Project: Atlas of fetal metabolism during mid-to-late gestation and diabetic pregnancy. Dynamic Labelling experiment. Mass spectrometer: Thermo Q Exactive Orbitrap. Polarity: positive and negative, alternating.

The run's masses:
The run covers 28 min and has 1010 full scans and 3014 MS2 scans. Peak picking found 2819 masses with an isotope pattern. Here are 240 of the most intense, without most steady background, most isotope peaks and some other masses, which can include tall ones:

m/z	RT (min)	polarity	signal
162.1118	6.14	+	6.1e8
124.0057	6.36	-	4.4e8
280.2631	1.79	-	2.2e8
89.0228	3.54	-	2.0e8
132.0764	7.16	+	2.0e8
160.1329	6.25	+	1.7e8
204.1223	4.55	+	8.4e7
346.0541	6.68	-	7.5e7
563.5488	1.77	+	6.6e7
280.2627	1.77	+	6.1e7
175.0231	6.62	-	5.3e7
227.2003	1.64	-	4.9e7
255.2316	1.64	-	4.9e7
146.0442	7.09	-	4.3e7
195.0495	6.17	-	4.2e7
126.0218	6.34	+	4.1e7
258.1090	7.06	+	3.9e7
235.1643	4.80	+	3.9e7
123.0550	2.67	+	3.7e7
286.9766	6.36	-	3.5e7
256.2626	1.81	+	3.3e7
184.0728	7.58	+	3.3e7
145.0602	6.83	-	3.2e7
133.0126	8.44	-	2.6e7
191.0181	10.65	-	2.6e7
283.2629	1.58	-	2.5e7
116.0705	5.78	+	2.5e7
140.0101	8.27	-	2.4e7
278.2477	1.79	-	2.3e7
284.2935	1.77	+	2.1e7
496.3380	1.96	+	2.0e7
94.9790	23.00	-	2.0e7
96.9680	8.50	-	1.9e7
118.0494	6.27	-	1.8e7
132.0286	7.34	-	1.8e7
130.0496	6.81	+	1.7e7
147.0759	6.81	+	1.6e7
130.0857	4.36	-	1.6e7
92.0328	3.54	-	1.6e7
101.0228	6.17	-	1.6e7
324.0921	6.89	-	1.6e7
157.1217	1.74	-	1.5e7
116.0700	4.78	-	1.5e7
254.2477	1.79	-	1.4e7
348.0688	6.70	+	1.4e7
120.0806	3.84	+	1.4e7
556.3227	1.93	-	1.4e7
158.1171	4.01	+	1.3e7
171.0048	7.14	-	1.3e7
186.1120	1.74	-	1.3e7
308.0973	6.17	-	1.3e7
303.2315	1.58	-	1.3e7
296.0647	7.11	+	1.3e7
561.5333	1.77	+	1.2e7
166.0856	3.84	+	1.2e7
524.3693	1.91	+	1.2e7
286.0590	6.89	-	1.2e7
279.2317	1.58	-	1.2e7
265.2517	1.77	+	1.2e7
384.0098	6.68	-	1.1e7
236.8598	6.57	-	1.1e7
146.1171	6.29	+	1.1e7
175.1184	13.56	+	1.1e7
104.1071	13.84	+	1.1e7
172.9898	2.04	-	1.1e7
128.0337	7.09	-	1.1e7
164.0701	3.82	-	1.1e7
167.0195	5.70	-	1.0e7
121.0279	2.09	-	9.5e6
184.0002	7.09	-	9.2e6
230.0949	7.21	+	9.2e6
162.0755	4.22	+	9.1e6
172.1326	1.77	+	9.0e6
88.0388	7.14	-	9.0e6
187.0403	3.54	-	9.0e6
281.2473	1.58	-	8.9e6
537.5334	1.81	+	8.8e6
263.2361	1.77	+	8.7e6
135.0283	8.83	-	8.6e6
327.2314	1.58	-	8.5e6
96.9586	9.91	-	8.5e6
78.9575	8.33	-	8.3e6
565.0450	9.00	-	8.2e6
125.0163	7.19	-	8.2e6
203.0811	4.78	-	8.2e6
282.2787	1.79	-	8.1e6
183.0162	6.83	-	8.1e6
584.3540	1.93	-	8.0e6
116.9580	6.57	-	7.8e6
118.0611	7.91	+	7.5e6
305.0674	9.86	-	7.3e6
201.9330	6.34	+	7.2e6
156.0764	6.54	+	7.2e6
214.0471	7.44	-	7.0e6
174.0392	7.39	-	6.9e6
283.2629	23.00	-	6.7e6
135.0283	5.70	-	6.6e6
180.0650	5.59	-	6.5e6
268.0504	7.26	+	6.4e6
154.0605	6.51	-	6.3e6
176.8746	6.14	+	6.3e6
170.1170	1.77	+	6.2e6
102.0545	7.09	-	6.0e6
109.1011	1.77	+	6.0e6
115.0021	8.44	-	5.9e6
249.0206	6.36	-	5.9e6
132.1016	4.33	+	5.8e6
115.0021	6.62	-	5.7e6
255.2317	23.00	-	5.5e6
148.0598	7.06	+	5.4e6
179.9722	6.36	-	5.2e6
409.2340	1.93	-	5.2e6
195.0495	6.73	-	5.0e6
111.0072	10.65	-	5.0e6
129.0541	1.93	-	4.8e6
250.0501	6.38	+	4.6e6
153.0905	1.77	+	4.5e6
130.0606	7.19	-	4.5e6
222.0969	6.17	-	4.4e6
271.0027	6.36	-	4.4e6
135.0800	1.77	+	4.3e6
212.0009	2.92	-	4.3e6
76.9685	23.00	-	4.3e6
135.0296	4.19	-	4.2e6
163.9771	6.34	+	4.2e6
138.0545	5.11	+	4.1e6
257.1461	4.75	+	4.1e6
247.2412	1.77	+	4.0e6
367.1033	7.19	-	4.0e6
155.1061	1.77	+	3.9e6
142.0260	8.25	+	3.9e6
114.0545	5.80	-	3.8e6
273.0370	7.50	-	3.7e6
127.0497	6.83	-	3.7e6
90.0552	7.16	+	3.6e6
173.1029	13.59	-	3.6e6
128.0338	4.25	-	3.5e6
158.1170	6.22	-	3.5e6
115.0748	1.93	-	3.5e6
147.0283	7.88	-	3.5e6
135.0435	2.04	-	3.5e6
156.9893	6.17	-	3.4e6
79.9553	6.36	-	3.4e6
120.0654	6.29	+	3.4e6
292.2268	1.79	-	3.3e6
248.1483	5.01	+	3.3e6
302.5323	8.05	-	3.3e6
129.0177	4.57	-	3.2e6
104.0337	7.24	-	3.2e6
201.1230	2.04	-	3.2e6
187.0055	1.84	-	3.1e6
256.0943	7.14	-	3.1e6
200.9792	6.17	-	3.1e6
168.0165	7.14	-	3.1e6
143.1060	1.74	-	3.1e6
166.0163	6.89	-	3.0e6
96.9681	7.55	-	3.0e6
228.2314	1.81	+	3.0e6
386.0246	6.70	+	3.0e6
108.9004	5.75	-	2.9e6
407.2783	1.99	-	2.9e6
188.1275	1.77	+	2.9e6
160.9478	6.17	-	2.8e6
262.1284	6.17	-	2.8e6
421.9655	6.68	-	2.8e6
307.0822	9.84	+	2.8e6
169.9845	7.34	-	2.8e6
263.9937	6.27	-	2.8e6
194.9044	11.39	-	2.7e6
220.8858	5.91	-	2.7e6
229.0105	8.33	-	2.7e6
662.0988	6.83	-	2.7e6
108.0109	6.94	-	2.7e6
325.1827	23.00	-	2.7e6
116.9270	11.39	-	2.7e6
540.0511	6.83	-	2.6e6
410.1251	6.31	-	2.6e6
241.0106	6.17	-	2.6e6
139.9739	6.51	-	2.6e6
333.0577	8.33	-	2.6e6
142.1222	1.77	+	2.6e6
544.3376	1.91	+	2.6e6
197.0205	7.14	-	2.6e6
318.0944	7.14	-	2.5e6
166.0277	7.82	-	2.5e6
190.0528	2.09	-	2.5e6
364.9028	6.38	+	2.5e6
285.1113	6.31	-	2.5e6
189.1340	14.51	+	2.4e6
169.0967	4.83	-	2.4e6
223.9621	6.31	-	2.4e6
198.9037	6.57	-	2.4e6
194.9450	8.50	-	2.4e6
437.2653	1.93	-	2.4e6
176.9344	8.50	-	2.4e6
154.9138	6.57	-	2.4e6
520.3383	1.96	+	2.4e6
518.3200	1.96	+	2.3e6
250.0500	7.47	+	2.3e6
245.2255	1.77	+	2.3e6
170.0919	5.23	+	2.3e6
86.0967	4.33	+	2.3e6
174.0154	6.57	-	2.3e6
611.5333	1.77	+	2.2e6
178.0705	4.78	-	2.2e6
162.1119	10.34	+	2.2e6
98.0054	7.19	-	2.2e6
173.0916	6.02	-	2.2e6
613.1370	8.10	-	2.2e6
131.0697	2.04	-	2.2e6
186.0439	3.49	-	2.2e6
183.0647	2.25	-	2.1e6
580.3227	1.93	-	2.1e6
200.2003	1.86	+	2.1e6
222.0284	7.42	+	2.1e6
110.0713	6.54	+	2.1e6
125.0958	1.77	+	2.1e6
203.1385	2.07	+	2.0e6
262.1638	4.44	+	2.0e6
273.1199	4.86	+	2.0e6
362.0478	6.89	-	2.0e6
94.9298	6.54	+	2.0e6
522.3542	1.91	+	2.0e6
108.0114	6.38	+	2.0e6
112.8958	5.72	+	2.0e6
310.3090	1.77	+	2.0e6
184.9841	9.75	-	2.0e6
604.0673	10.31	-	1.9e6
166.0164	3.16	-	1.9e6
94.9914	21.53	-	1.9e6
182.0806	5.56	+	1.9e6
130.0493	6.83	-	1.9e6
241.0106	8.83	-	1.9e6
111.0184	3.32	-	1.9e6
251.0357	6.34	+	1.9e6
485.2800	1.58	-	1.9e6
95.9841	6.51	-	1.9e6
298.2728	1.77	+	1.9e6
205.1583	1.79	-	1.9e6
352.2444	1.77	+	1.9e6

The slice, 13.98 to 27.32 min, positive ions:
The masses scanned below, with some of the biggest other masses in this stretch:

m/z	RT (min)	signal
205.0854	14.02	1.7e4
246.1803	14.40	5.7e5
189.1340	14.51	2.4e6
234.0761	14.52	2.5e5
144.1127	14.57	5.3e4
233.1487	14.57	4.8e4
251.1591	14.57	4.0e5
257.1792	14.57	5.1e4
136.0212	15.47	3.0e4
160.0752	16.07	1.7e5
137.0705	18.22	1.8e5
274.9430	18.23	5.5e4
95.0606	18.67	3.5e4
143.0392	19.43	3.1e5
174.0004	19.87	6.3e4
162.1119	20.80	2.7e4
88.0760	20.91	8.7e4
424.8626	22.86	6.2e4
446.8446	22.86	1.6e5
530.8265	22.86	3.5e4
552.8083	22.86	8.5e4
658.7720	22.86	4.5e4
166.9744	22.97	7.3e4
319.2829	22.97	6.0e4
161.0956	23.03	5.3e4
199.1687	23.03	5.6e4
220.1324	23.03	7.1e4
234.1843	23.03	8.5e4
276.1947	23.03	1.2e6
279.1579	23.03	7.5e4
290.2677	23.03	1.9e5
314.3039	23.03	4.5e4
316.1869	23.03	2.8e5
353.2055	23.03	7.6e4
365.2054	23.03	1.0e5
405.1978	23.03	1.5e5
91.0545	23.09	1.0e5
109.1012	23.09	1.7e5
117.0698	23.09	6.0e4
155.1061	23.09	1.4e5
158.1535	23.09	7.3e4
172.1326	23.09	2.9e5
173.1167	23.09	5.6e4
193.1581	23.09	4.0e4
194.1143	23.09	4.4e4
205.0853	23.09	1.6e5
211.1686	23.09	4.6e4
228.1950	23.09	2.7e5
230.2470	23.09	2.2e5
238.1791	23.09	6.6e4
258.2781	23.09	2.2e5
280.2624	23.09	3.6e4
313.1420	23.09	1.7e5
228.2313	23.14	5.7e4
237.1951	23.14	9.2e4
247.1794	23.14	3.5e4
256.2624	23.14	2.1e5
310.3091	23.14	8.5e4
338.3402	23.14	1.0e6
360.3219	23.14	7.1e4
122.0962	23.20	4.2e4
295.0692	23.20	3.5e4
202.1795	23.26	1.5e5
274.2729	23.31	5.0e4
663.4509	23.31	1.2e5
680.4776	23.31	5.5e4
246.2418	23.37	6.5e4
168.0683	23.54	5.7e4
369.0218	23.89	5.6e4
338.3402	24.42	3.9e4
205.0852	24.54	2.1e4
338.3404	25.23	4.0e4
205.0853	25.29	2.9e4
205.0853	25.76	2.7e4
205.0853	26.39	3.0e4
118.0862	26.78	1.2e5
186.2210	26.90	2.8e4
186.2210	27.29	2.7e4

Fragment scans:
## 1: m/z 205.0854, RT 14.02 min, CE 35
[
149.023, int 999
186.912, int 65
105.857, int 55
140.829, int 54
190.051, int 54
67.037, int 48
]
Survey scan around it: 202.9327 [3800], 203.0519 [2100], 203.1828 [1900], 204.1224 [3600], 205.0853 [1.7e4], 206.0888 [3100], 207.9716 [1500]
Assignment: Tentative composition C12H13O3+. Estimated probability 0.88.
Ranked candidates for C12H14O4 [M+H-H2O]+: Diethyl phthalate, CCOC(=O)c1ccccc1C(=O)OCC, p=29%; Monobutyl phthalate, CCCCOC(=O)c1ccccc1C(=O)O, p=3%; something else, p=68%
Peak assignments: m/z 149.023 C8H5O3+ loss of C4H8

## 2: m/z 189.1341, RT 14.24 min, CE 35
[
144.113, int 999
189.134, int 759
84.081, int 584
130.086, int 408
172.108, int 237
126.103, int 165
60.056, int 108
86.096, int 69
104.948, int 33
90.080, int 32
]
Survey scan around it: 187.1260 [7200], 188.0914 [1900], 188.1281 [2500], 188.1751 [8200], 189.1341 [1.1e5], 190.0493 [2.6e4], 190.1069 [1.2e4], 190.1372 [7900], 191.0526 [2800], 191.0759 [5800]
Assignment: [M+H]+ of Homoarginine (C7H16N4O2); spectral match. N=C(N)NCCCCC(N)C(=O)O.
Peak assignments: m/z 84.081 C5H10N+; m/z 86.096 C5H12N+; m/z 126.103 C6H12N3+ loss of CH5NO2; m/z 130.086 C6H12NO2+ loss of CH5N3; m/z 144.113 C6H14N3O+ loss of CH3NO; m/z 172.108 C7H14N3O2+ loss of NH3; m/z 189.134 C7H17N4O2+ (precursor)

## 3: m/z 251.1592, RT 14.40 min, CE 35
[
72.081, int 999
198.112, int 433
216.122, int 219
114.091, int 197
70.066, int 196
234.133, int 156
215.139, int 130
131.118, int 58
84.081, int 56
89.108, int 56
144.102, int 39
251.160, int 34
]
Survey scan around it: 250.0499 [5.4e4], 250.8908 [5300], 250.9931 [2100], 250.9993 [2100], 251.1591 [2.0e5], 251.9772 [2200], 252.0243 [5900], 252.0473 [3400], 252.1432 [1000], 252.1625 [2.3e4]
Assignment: Likely formula C10H22N2O5 ([M+H]+, ion C10H23N2O5+). Estimated probability 0.98.
Ranked candidates for C10H22N2O5 [M+H]+: NCCCCNCC(=O)C(O)C(O)C(O)CO (in silico), p=5%; NCCCCNC1C(O)OC(CO)C(O)C1O (in silico), p=4%; NCCCCNCC1(O)OC(CO)C(O)C1O (in silico), p=4%; NCCCCNC(C=O)C(O)C(O)C(O)CO (in silico), p=3%; something else, p=84%
Peak assignments: m/z 70.066 C4H8N+; m/z 72.081 C4H10N+; m/z 84.081 C5H10N+; m/z 89.108 C4H13N2+; m/z 114.091 C6H12NO+; m/z 131.118 C6H15N2O+; m/z 198.112 C10H16NO3+ loss of 2 H2O + NH3; m/z 215.139 C10H19N2O3+ loss of 2 H2O; m/z 216.122 C10H18NO4+ loss of H2O + NH3; m/z 234.133 C10H20NO5+ loss of NH3; m/z 251.160 C10H23N2O5+ (precursor)

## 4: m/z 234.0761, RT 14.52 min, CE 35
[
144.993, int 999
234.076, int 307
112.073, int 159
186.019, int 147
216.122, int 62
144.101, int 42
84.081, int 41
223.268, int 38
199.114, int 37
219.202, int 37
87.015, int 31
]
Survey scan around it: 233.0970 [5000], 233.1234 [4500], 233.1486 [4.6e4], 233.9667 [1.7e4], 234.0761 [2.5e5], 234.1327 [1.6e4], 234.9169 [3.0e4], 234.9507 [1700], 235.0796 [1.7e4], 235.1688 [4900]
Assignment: Likely formula C7H17NO4S ([M+Na]+, ion C7H17NNaO4S+). Estimated probability 0.95. Likely class: Organic sulfonic acids and derivatives.
Ranked candidates for C7H17NO4S [M+Na]+: C[N+](C)(CCO)CCCS(=O)(=O)[O-], p=33%; 3-[2-hydroxypropyl(methyl)amino]propane-1-sulfonic acid, CC(O)CN(C)CCCS(=O)(=O)O, p=5%; CC[N+]([O-])(CC)CCCS(=O)(=O)O (in silico), p=3%; something else, p=59%
Peak assignments: m/z 84.081 C5H10N+; m/z 112.073 C4H11NNaO+; m/z 144.993 C3H6NaO3S+ loss of C4H11NO; m/z 234.076 C7H17NNaO4S+ (precursor)

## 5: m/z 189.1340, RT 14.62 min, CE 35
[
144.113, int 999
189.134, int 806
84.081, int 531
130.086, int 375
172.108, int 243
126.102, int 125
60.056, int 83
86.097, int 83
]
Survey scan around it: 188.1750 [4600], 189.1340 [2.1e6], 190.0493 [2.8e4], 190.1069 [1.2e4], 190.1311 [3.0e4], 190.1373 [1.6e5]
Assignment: C7H16N4O2, seen as [M+H]+. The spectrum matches Homoarginine, N=C(N)NCCCCC(N)C(=O)O (MSI level 2).
Peak assignments: m/z 84.081 C5H10N+; m/z 86.097 C5H12N+; m/z 126.102 C6H12N3+ loss of CH5NO2; m/z 130.086 C6H12NO2+ loss of CH5N3; m/z 144.113 C6H14N3O+ loss of CH3NO; m/z 172.108 C7H14N3O2+ loss of NH3; m/z 189.134 C7H17N4O2+ (precursor)

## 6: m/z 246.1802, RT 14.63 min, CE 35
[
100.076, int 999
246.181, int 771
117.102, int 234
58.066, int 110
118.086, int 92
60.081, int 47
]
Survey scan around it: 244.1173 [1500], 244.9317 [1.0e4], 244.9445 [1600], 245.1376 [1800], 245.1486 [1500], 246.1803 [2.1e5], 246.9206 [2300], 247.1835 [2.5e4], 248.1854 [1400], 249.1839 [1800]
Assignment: Likely formula C11H24N3O3 ([M]+, ion C11H24N3O3+). Estimated probability 0.71.
Ranked candidates for C11H24N3O3 [M]+: C[N+](C)(C)CC(=O)NCCCCC(N)C(=O)O, p=22%; C[N+](C)(C)CC(=O)NC(CCCCN)C(=O)O (in silico), p=12%; something else, p=66%
Peak assignments: m/z 58.066 C3H8N+; m/z 60.081 C3H10N+; m/z 100.076 C5H10NO+; m/z 117.102 C5H13N2O+; m/z 118.086 C5H12NO2+; m/z 246.181 C11H24N3O3+ (precursor)

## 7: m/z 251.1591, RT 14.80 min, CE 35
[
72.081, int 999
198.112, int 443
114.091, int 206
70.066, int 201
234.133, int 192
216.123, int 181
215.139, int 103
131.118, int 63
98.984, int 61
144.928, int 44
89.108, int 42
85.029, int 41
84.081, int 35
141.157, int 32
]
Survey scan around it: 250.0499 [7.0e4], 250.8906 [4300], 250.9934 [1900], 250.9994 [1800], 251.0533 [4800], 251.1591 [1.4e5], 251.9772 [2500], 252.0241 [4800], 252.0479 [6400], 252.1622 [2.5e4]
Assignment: Likely formula C10H22N2O5 ([M+H]+, ion C10H23N2O5+). Estimated probability 0.97. Likely class: Organooxygen compounds.
Ranked candidates for C10H22N2O5 [M+H]+: NCCCCNCC(=O)C(O)C(O)C(O)CO (in silico), p=5%; NCCCCNC1C(O)OC(CO)C(O)C1O (in silico), p=4%; NCCCCNCC1(O)OC(CO)C(O)C1O (in silico), p=4%; NCCCCNC(C=O)C(O)C(O)C(O)CO (in silico), p=3%; something else, p=84%
Peak assignments: m/z 70.066 C4H8N+; m/z 72.081 C4H10N+; m/z 85.029 C4H5O2+; m/z 89.108 C4H13N2+; m/z 114.091 C6H12NO+; m/z 131.118 C6H15N2O+; m/z 198.112 C10H16NO3+ loss of 2 H2O + NH3; m/z 215.139 C10H19N2O3+ loss of 2 H2O; m/z 216.123 C10H18NO4+ loss of H2O + NH3; m/z 234.133 C10H20NO5+ loss of NH3

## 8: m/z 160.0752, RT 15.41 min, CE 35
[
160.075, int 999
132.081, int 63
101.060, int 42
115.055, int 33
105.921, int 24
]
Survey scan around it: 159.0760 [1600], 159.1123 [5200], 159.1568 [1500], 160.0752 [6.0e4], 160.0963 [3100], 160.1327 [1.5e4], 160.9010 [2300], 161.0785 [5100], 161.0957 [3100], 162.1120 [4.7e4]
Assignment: Composition C10H10NO+; not identified further. Estimated probability 0.97.
Ranked candidates: Echinopsine, Cn1ccc(=O)c2ccccc21 as [M+H]+, p=6%; 5-Hydroxytryptophol, OCCc1c[nH]c2ccc(O)cc12 as [M+H-H2O]+, p=4%; something else, p=90%
Peak assignments: m/z 115.055 C9H7+ loss of CH3NO; m/z 132.081 C9H10N+ loss of CO; m/z 160.075 C10H10NO+ (precursor)

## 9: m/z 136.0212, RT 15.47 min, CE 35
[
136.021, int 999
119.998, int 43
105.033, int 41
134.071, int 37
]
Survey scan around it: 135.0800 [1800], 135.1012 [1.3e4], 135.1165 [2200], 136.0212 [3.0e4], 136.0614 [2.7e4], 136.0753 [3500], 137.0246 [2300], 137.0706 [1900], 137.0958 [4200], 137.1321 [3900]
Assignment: Tentative composition C7H6NS+. The spectrum may be mixed.

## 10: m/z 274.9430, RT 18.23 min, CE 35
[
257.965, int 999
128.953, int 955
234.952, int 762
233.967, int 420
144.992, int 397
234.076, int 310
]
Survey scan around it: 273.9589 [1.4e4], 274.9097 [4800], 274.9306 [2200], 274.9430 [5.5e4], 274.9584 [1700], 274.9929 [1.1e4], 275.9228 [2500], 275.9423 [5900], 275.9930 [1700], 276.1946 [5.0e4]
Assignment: Likely inorganic or metal-containing ion. Estimated probability 0.80.

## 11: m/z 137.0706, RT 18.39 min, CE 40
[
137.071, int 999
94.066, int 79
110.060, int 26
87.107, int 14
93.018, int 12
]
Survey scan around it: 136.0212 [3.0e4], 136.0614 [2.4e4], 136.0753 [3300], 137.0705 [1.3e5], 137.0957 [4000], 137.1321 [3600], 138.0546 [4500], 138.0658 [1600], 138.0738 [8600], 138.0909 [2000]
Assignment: Composition C7H9N2O+; not identified further. Estimated probability 1.00.
Peak assignments: m/z 94.066 C6H8N+ loss of HNCO; m/z 110.060 C6H8NO+ loss of HCN; m/z 137.071 C7H9N2O+ (precursor)

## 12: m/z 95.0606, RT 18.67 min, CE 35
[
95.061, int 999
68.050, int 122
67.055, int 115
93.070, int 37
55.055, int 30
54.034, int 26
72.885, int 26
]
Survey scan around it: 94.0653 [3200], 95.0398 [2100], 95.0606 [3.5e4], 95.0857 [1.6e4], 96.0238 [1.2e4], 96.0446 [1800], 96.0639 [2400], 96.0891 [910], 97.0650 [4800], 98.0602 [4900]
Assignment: Likely formula C5H6N2 ([M+H]+, ion C5H7N2+). Estimated probability 0.92.
Ranked candidates for C5H6N2 [M+H]+: 2-methylpyrazine, Cc1cnccn1, p=37%; something else, p=63%
Peak assignments: m/z 54.034 C3H4N+ loss of C2H3N; m/z 55.055 C4H7+ loss of CN2; m/z 68.050 C4H6N+ loss of HCN; m/z 95.061 C5H7N2+ (precursor)

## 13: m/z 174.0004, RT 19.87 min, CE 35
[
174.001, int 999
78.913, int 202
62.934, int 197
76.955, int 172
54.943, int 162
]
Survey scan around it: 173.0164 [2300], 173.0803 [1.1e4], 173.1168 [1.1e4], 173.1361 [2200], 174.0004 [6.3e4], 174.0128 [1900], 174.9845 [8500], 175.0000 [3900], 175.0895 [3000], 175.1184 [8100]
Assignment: Likely inorganic or metal-containing ion. Estimated probability 0.65.

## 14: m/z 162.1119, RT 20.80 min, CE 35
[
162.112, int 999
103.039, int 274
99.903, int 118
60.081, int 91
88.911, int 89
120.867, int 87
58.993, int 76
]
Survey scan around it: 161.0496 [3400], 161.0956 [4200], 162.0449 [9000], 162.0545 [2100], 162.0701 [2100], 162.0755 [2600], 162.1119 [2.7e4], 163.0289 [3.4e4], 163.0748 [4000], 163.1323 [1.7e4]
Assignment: Composition C7H16NO3+; not identified further.

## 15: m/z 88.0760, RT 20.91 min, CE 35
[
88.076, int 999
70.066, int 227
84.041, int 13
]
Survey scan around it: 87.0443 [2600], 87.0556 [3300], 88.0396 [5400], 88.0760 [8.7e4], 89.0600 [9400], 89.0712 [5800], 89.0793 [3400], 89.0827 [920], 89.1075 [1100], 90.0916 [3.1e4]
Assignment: Composition C4H10NO+; not identified further. Estimated probability 1.00.
Peak assignments: m/z 70.066 C4H8N+ loss of H2O; m/z 88.076 C4H10NO+ (precursor)

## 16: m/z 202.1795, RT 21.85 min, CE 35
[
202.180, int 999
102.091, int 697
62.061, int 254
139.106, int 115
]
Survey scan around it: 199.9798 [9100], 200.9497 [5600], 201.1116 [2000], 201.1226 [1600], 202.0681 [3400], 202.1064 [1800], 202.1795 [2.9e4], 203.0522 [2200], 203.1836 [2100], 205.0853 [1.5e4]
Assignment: Composition C11H24NO2+; not identified further. Estimated probability 0.98.
Ranked candidates for C11H23NO2 [M+H]+: 4-Hydroxy-1-(2-hydroxyethyl)-2,2,6,6-tetramethylpiperidine, CC1(C)CC(O)CC(C)(C)N1CCO, p=46%; something else, p=54%
Peak assignments: m/z 62.061 C2H8NO+; m/z 102.091 C5H12NO+; m/z 202.180 C11H24NO2+ (precursor)

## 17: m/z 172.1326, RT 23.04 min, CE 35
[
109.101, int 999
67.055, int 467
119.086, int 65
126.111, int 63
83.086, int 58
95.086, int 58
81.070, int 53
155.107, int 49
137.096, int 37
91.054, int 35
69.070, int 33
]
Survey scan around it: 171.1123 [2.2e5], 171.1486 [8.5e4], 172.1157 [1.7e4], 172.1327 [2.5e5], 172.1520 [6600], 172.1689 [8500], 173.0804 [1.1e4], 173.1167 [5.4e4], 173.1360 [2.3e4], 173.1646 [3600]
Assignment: Composition C9H18NO2+; not identified further. Estimated probability 1.00.
Peak assignments: m/z 67.055 C5H7+; m/z 81.070 C6H9+ loss of C3H9NO2; m/z 83.086 C6H11+ loss of C3H7NO2; m/z 95.086 C7H11+ loss of C2H7NO2; m/z 109.101 C8H13+ loss of CH5NO2; m/z 119.086 C9H11+ loss of 2 H2O + NH3; m/z 155.107 C9H15O2+ loss of NH3

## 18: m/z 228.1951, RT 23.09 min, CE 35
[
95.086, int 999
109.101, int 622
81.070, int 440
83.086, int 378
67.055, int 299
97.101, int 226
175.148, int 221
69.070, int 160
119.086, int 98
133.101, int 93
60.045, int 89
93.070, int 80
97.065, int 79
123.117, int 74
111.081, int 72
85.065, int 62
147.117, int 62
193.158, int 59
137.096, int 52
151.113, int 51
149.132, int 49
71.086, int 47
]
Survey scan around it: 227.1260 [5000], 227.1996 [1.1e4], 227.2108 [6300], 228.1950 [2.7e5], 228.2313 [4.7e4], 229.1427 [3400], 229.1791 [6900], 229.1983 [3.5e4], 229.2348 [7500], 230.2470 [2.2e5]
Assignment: Composition C13H26NO2+; not identified further. Estimated probability 1.00.
Peak assignments: m/z 60.045 C2H6NO+; m/z 67.055 C5H7+; m/z 69.070 C5H9+; m/z 71.086 C5H11+; m/z 81.070 C6H9+; m/z 83.086 C6H11+; m/z 85.065 C5H9O+; m/z 93.070 C7H9+; m/z 95.086 C7H11+; m/z 97.065 C6H9O+; m/z 97.101 C7H13+; m/z 109.101 C8H13+; m/z 111.081 C7H11O+; m/z 119.086 C9H11+; m/z 123.117 C9H15+; m/z 133.101 C10H13+; m/z 147.117 C11H15+; m/z 149.132 C11H17+; m/z 151.113 C10H15O+; m/z 175.148 C13H19+ loss of 2 H2O + NH3; m/z 193.158 C13H21O+ loss of H2O + NH3

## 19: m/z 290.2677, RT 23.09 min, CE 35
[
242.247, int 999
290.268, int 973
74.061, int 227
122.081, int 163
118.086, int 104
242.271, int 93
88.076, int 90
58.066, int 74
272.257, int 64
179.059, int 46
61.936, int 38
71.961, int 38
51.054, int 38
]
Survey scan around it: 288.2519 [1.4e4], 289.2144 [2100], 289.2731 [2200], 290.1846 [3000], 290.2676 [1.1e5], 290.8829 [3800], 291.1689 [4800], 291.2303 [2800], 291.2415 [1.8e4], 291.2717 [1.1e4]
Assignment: Likely formula C16H35NO3 ([M+H]+, ion C16H36NO3+). Estimated probability 0.87.
Ranked candidates for C16H35NO3 [M+H]+: N,N-bis(2-hydroxyethyl)dodecan-1-amine oxide, CCCCCCCCCCCC[N+]([O-])(CCO)CCO, p=49%; something else, p=51%
Peak assignments: m/z 58.066 C3H8N+; m/z 74.061 C3H8NO+; m/z 88.076 C4H10NO+; m/z 118.086 C5H12NO2+; m/z 122.081 C4H12NO3+; m/z 242.247 C15H32NO+ loss of CH4O2; m/z 272.257 C16H34NO2+ loss of H2O; m/z 290.268 C16H36NO3+ (precursor)

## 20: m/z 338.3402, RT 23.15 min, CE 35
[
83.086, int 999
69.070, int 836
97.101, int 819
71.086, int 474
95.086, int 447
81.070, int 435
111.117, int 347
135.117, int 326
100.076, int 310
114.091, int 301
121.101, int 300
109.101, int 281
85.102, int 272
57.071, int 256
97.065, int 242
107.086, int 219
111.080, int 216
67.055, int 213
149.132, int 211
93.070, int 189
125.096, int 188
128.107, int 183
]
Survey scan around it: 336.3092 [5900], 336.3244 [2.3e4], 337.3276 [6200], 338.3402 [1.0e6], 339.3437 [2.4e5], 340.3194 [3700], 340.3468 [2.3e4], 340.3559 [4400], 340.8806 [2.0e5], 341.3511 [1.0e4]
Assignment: [M+H]+ of FA 22:1 amide, C22H43NO; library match, given at the level the spectrum supports.
Peak assignments: m/z 57.071 C4H9+; m/z 67.055 C5H7+; m/z 69.070 C5H9+; m/z 71.086 C5H11+; m/z 81.070 C6H9+; m/z 83.086 C6H11+; m/z 85.102 C6H13+; m/z 93.070 C7H9+; m/z 95.086 C7H11+; m/z 97.065 C6H9O+; m/z 97.101 C7H13+; m/z 100.076 C5H10NO+; m/z 107.086 C8H11+; m/z 109.101 C8H13+; m/z 111.080 C7H11O+; m/z 111.117 C8H15+; m/z 114.091 C6H12NO+; m/z 121.101 C9H13+; m/z 125.096 C8H13O+; m/z 128.107 C7H14NO+; m/z 135.117 C10H15+; m/z 149.132 C11H17+

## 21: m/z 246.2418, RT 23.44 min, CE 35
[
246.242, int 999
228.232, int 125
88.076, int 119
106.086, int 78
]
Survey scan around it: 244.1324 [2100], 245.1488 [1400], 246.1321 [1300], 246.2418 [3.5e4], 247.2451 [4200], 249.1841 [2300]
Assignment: Composition C14H32NO2+; not identified further. Estimated probability 1.00. Likely class: Fatty Acyls.
Peak assignments: m/z 228.232 C14H30NO+ loss of H2O; m/z 246.242 C14H32NO2+ (precursor)

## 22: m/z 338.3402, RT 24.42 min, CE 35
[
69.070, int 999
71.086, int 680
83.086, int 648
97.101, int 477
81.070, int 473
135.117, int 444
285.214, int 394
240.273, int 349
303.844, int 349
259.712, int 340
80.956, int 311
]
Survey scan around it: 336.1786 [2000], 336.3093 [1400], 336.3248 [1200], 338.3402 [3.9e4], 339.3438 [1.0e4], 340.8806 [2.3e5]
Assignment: Composition C22H44NO+; not identified further. Estimated probability 0.99.
Peak assignments: m/z 69.070 C5H9+; m/z 71.086 C5H11+; m/z 81.070 C6H9+; m/z 83.086 C6H11+; m/z 97.101 C7H13+; m/z 135.117 C10H15+

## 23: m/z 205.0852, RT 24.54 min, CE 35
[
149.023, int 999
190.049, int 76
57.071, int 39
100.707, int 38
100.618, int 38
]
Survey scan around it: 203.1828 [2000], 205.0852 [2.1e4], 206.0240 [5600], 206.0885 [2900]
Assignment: Composition C12H13O3+; not identified further. Estimated probability 1.00.
Peak assignments: m/z 149.023 C8H5O3+ loss of C4H8

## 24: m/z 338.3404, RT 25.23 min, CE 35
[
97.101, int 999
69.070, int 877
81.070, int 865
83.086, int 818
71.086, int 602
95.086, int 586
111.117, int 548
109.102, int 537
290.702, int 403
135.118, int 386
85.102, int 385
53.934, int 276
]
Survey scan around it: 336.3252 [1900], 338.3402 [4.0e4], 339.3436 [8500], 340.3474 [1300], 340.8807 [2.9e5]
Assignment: Composition C22H44NO+; not identified further. Estimated probability 1.00.
Peak assignments: m/z 69.070 C5H9+; m/z 71.086 C5H11+; m/z 81.070 C6H9+; m/z 83.086 C6H11+; m/z 85.102 C6H13+; m/z 95.086 C7H11+; m/z 97.101 C7H13+; m/z 109.102 C8H13+; m/z 111.117 C8H15+; m/z 135.118 C10H15+

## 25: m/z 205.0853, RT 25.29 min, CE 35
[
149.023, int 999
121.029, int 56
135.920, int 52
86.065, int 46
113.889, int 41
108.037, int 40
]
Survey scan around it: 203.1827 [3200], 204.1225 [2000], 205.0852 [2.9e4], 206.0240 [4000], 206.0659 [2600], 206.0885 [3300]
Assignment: Likely formula C12H12O3 ([M+H]+, ion C12H13O3+). Estimated probability 0.70.
Ranked candidates for C12H14O4 [M+H-H2O]+: Diethyl phthalate, CCOC(=O)c1ccccc1C(=O)OCC, p=17%; something else, p=83%
Peak assignments: m/z 121.029 C7H5O2+ loss of C5H8O; m/z 149.023 C8H5O3+ loss of C4H8

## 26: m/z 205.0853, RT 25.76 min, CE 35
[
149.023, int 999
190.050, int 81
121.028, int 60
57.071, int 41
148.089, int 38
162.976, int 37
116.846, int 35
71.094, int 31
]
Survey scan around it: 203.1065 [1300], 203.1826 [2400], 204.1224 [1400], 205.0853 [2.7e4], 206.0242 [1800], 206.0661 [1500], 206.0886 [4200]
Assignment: [M+H-H2O]+ of C12H14O4; probably Monobutyl phthalate, CCCCOC(=O)c1ccccc1C(=O)O or a near isomer. Estimated probability 0.85.
Ranked candidates for C12H14O4 [M+H-H2O]+: Monobutyl phthalate, CCCCOC(=O)c1ccccc1C(=O)O, p=40%; something else, p=60%
Peak assignments: m/z 57.071 C4H9+; m/z 121.028 C7H5O2+ loss of C5H8O; m/z 149.023 C8H5O3+ loss of C4H8

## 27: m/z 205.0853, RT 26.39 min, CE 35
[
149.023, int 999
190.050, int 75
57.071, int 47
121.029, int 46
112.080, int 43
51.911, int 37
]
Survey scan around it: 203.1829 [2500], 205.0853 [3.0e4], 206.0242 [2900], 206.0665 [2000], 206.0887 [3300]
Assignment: [M+H-H2O]+ of C12H14O4; probably Monobutyl phthalate, CCCCOC(=O)c1ccccc1C(=O)O or a near isomer. Estimated probability 0.86.
Ranked candidates for C12H14O4 [M+H-H2O]+: Monobutyl phthalate, CCCCOC(=O)c1ccccc1C(=O)O, p=41%; something else, p=59%
Peak assignments: m/z 57.071 C4H9+; m/z 121.029 C7H5O2+ loss of C5H8O; m/z 149.023 C8H5O3+ loss of C4H8

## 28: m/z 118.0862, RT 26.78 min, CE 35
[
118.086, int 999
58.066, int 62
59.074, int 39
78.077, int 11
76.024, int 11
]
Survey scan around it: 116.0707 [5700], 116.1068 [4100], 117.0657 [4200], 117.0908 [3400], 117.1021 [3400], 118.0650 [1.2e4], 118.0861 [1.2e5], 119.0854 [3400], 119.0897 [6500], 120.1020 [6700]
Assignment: Composition C5H12NO2+; not identified further. Estimated probability 1.00. Likely class: Carboxylic acids and derivatives.
Peak assignments: m/z 58.066 C3H8N+ loss of C2H4O2; m/z 118.086 C5H12NO2+ (precursor)

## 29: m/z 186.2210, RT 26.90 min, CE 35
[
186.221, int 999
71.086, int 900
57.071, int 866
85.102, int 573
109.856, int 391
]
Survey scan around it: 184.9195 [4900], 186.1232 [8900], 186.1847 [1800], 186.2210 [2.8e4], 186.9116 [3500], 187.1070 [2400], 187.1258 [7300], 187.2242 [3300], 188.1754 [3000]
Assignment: Composition C12H28N+; not identified further. Estimated probability 1.00. Likely class: Organonitrogen compounds.
Peak assignments: m/z 57.071 C4H9+; m/z 71.086 C5H11+; m/z 85.102 C6H13+; m/z 186.221 C12H28N+ (precursor)

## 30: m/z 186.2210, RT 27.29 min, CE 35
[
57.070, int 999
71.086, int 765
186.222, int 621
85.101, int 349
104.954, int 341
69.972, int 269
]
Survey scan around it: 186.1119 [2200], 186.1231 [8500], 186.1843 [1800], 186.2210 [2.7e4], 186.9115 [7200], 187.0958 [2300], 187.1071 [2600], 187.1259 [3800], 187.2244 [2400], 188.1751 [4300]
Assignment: Composition C12H28N+; not identified further. Estimated probability 1.00.
Peak assignments: m/z 57.070 C4H9+; m/z 71.086 C5H11+; m/z 85.101 C6H13+; m/z 186.222 C12H28N+ (precursor)

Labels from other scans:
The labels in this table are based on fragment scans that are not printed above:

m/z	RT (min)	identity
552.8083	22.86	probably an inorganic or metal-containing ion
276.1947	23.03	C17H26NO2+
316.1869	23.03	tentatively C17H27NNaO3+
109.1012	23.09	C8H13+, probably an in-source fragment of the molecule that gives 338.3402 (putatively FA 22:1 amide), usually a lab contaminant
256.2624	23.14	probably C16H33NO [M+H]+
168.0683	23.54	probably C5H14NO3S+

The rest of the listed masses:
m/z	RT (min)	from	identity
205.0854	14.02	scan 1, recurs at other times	tentatively C12H13O3+ (perhaps background, or a peak's tail)
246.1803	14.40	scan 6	probably C11H24N3O3 [M]+
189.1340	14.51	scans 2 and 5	putatively Homoarginine, C7H16N4O2 [M+H]+
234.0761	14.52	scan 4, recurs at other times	probably C7H17NO4S [M+Na]+ (perhaps background, or a peak's tail)
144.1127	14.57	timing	probably an in-source fragment of the molecule that gives 189.1340 (putatively Homoarginine)
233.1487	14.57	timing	probably [M+H-H2O]+ of the molecule that gives 251.1591 (C10H22N2O5)
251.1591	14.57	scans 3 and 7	probably C10H22N2O5 [M+H]+
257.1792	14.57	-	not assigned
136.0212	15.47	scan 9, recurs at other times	tentatively C7H6NS+ (the spectrum may be mixed) (perhaps background, or a peak's tail)
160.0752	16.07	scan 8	C10H10NO+
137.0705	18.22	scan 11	C7H9N2O+
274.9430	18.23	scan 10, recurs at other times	probably an inorganic or metal-containing ion (perhaps background, or a peak's tail)
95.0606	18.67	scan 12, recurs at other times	probably C5H6N2 [M+H]+ (perhaps background, or a peak's tail)
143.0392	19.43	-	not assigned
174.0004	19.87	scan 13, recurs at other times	probably an inorganic or metal-containing ion (perhaps background, or a peak's tail)
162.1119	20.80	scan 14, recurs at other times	probably C7H16NO3+ (perhaps background, or a peak's tail)
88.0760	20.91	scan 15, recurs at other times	C4H10NO+ (perhaps background, or a peak's tail)
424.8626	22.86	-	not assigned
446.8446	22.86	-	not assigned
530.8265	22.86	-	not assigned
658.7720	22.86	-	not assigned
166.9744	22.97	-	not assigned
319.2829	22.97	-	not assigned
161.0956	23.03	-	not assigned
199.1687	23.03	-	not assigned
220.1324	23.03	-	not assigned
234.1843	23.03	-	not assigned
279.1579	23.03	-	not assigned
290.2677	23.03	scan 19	probably C16H35NO3 [M+H]+
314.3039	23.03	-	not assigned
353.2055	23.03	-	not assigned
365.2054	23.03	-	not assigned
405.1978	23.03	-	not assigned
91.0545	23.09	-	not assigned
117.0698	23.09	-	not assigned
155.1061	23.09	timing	probably [M+H-NH3]+ of the molecule that gives 172.1326 (C9H17NO2)
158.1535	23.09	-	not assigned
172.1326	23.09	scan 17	C9H18NO2+, which with 194.1143 and 155.1061 fits [M+H]+ of C9H17NO2
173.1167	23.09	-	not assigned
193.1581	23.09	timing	probably [M+H-H2O]+ of the molecule that gives 228.1950 (C13H22O2)
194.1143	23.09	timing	probably [M+Na]+ of the molecule that gives 172.1326 (C9H17NO2)
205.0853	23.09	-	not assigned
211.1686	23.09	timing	probably [M+H]+ of the molecule that gives 228.1950 (C13H22O2)
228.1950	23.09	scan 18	C13H26NO2+, which with 211.1686 and 193.1581 fits [M+NH4]+ of C13H22O2
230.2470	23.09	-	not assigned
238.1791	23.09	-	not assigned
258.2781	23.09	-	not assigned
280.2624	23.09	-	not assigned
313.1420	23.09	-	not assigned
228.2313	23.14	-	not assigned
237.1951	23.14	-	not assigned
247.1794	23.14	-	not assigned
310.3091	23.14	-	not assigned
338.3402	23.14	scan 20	putatively FA 22:1 amide, C22H43NO [M+H]+, usually a lab contaminant
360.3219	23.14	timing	probably [M+Na]+ of the molecule that gives 338.3402 (putatively FA 22:1 amide), usually a lab contaminant
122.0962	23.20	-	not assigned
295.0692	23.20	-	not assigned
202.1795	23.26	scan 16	C11H24NO2+
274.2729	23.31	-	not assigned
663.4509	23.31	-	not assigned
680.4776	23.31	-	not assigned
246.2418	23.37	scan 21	C14H32NO2+
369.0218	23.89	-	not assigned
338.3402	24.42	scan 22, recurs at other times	C22H44NO+ (perhaps background, or a peak's tail)
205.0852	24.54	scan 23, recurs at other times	C12H13O3+ (perhaps background, or a peak's tail)
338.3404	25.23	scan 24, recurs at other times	C22H44NO+ (perhaps background, or a peak's tail)
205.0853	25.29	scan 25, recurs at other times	probably C12H12O3 [M+H]+ (perhaps background, or a peak's tail)
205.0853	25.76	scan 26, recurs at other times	likely Monobutyl phthalate or an isomer, C12H14O4 [M+H-H2O]+, usually a lab contaminant (perhaps background, or a peak's tail)
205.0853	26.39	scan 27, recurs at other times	likely Monobutyl phthalate or an isomer, C12H14O4 [M+H-H2O]+, usually a lab contaminant (perhaps background, or a peak's tail)
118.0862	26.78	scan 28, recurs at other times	C5H12NO2+ (perhaps background, or a peak's tail)
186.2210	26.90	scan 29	C12H28N+
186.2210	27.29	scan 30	C12H28N+

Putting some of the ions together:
- At 14.51 min, 2 masses probably come from one molecule, putatively Homoarginine (C7H16N4O2): 189.1340 [M+H]+ and 144.1127 fragment.
- At 14.57 min, 2 masses probably come from one molecule, C10H22N2O5: 251.1591 [M+H]+ and 233.1487 [M+H-H2O]+.
- At 23.09 min, 3 masses probably come from one molecule, C9H17NO2: 172.1326 [M+H]+, 194.1143 [M+Na]+ and 155.1061 [M+H-NH3]+.
- At 23.09 min, 3 masses probably come from one molecule, C13H22O2: 228.1950 [M+NH4]+, 211.1686 [M+H]+ and 193.1581 [M+H-H2O]+.
- At 23.14 min, 3 masses probably come from one molecule, putatively FA 22:1 amide (C22H43NO), usually a lab contaminant: 338.3402 [M+H]+, 360.3219 [M+Na]+ and 109.1012 fragment.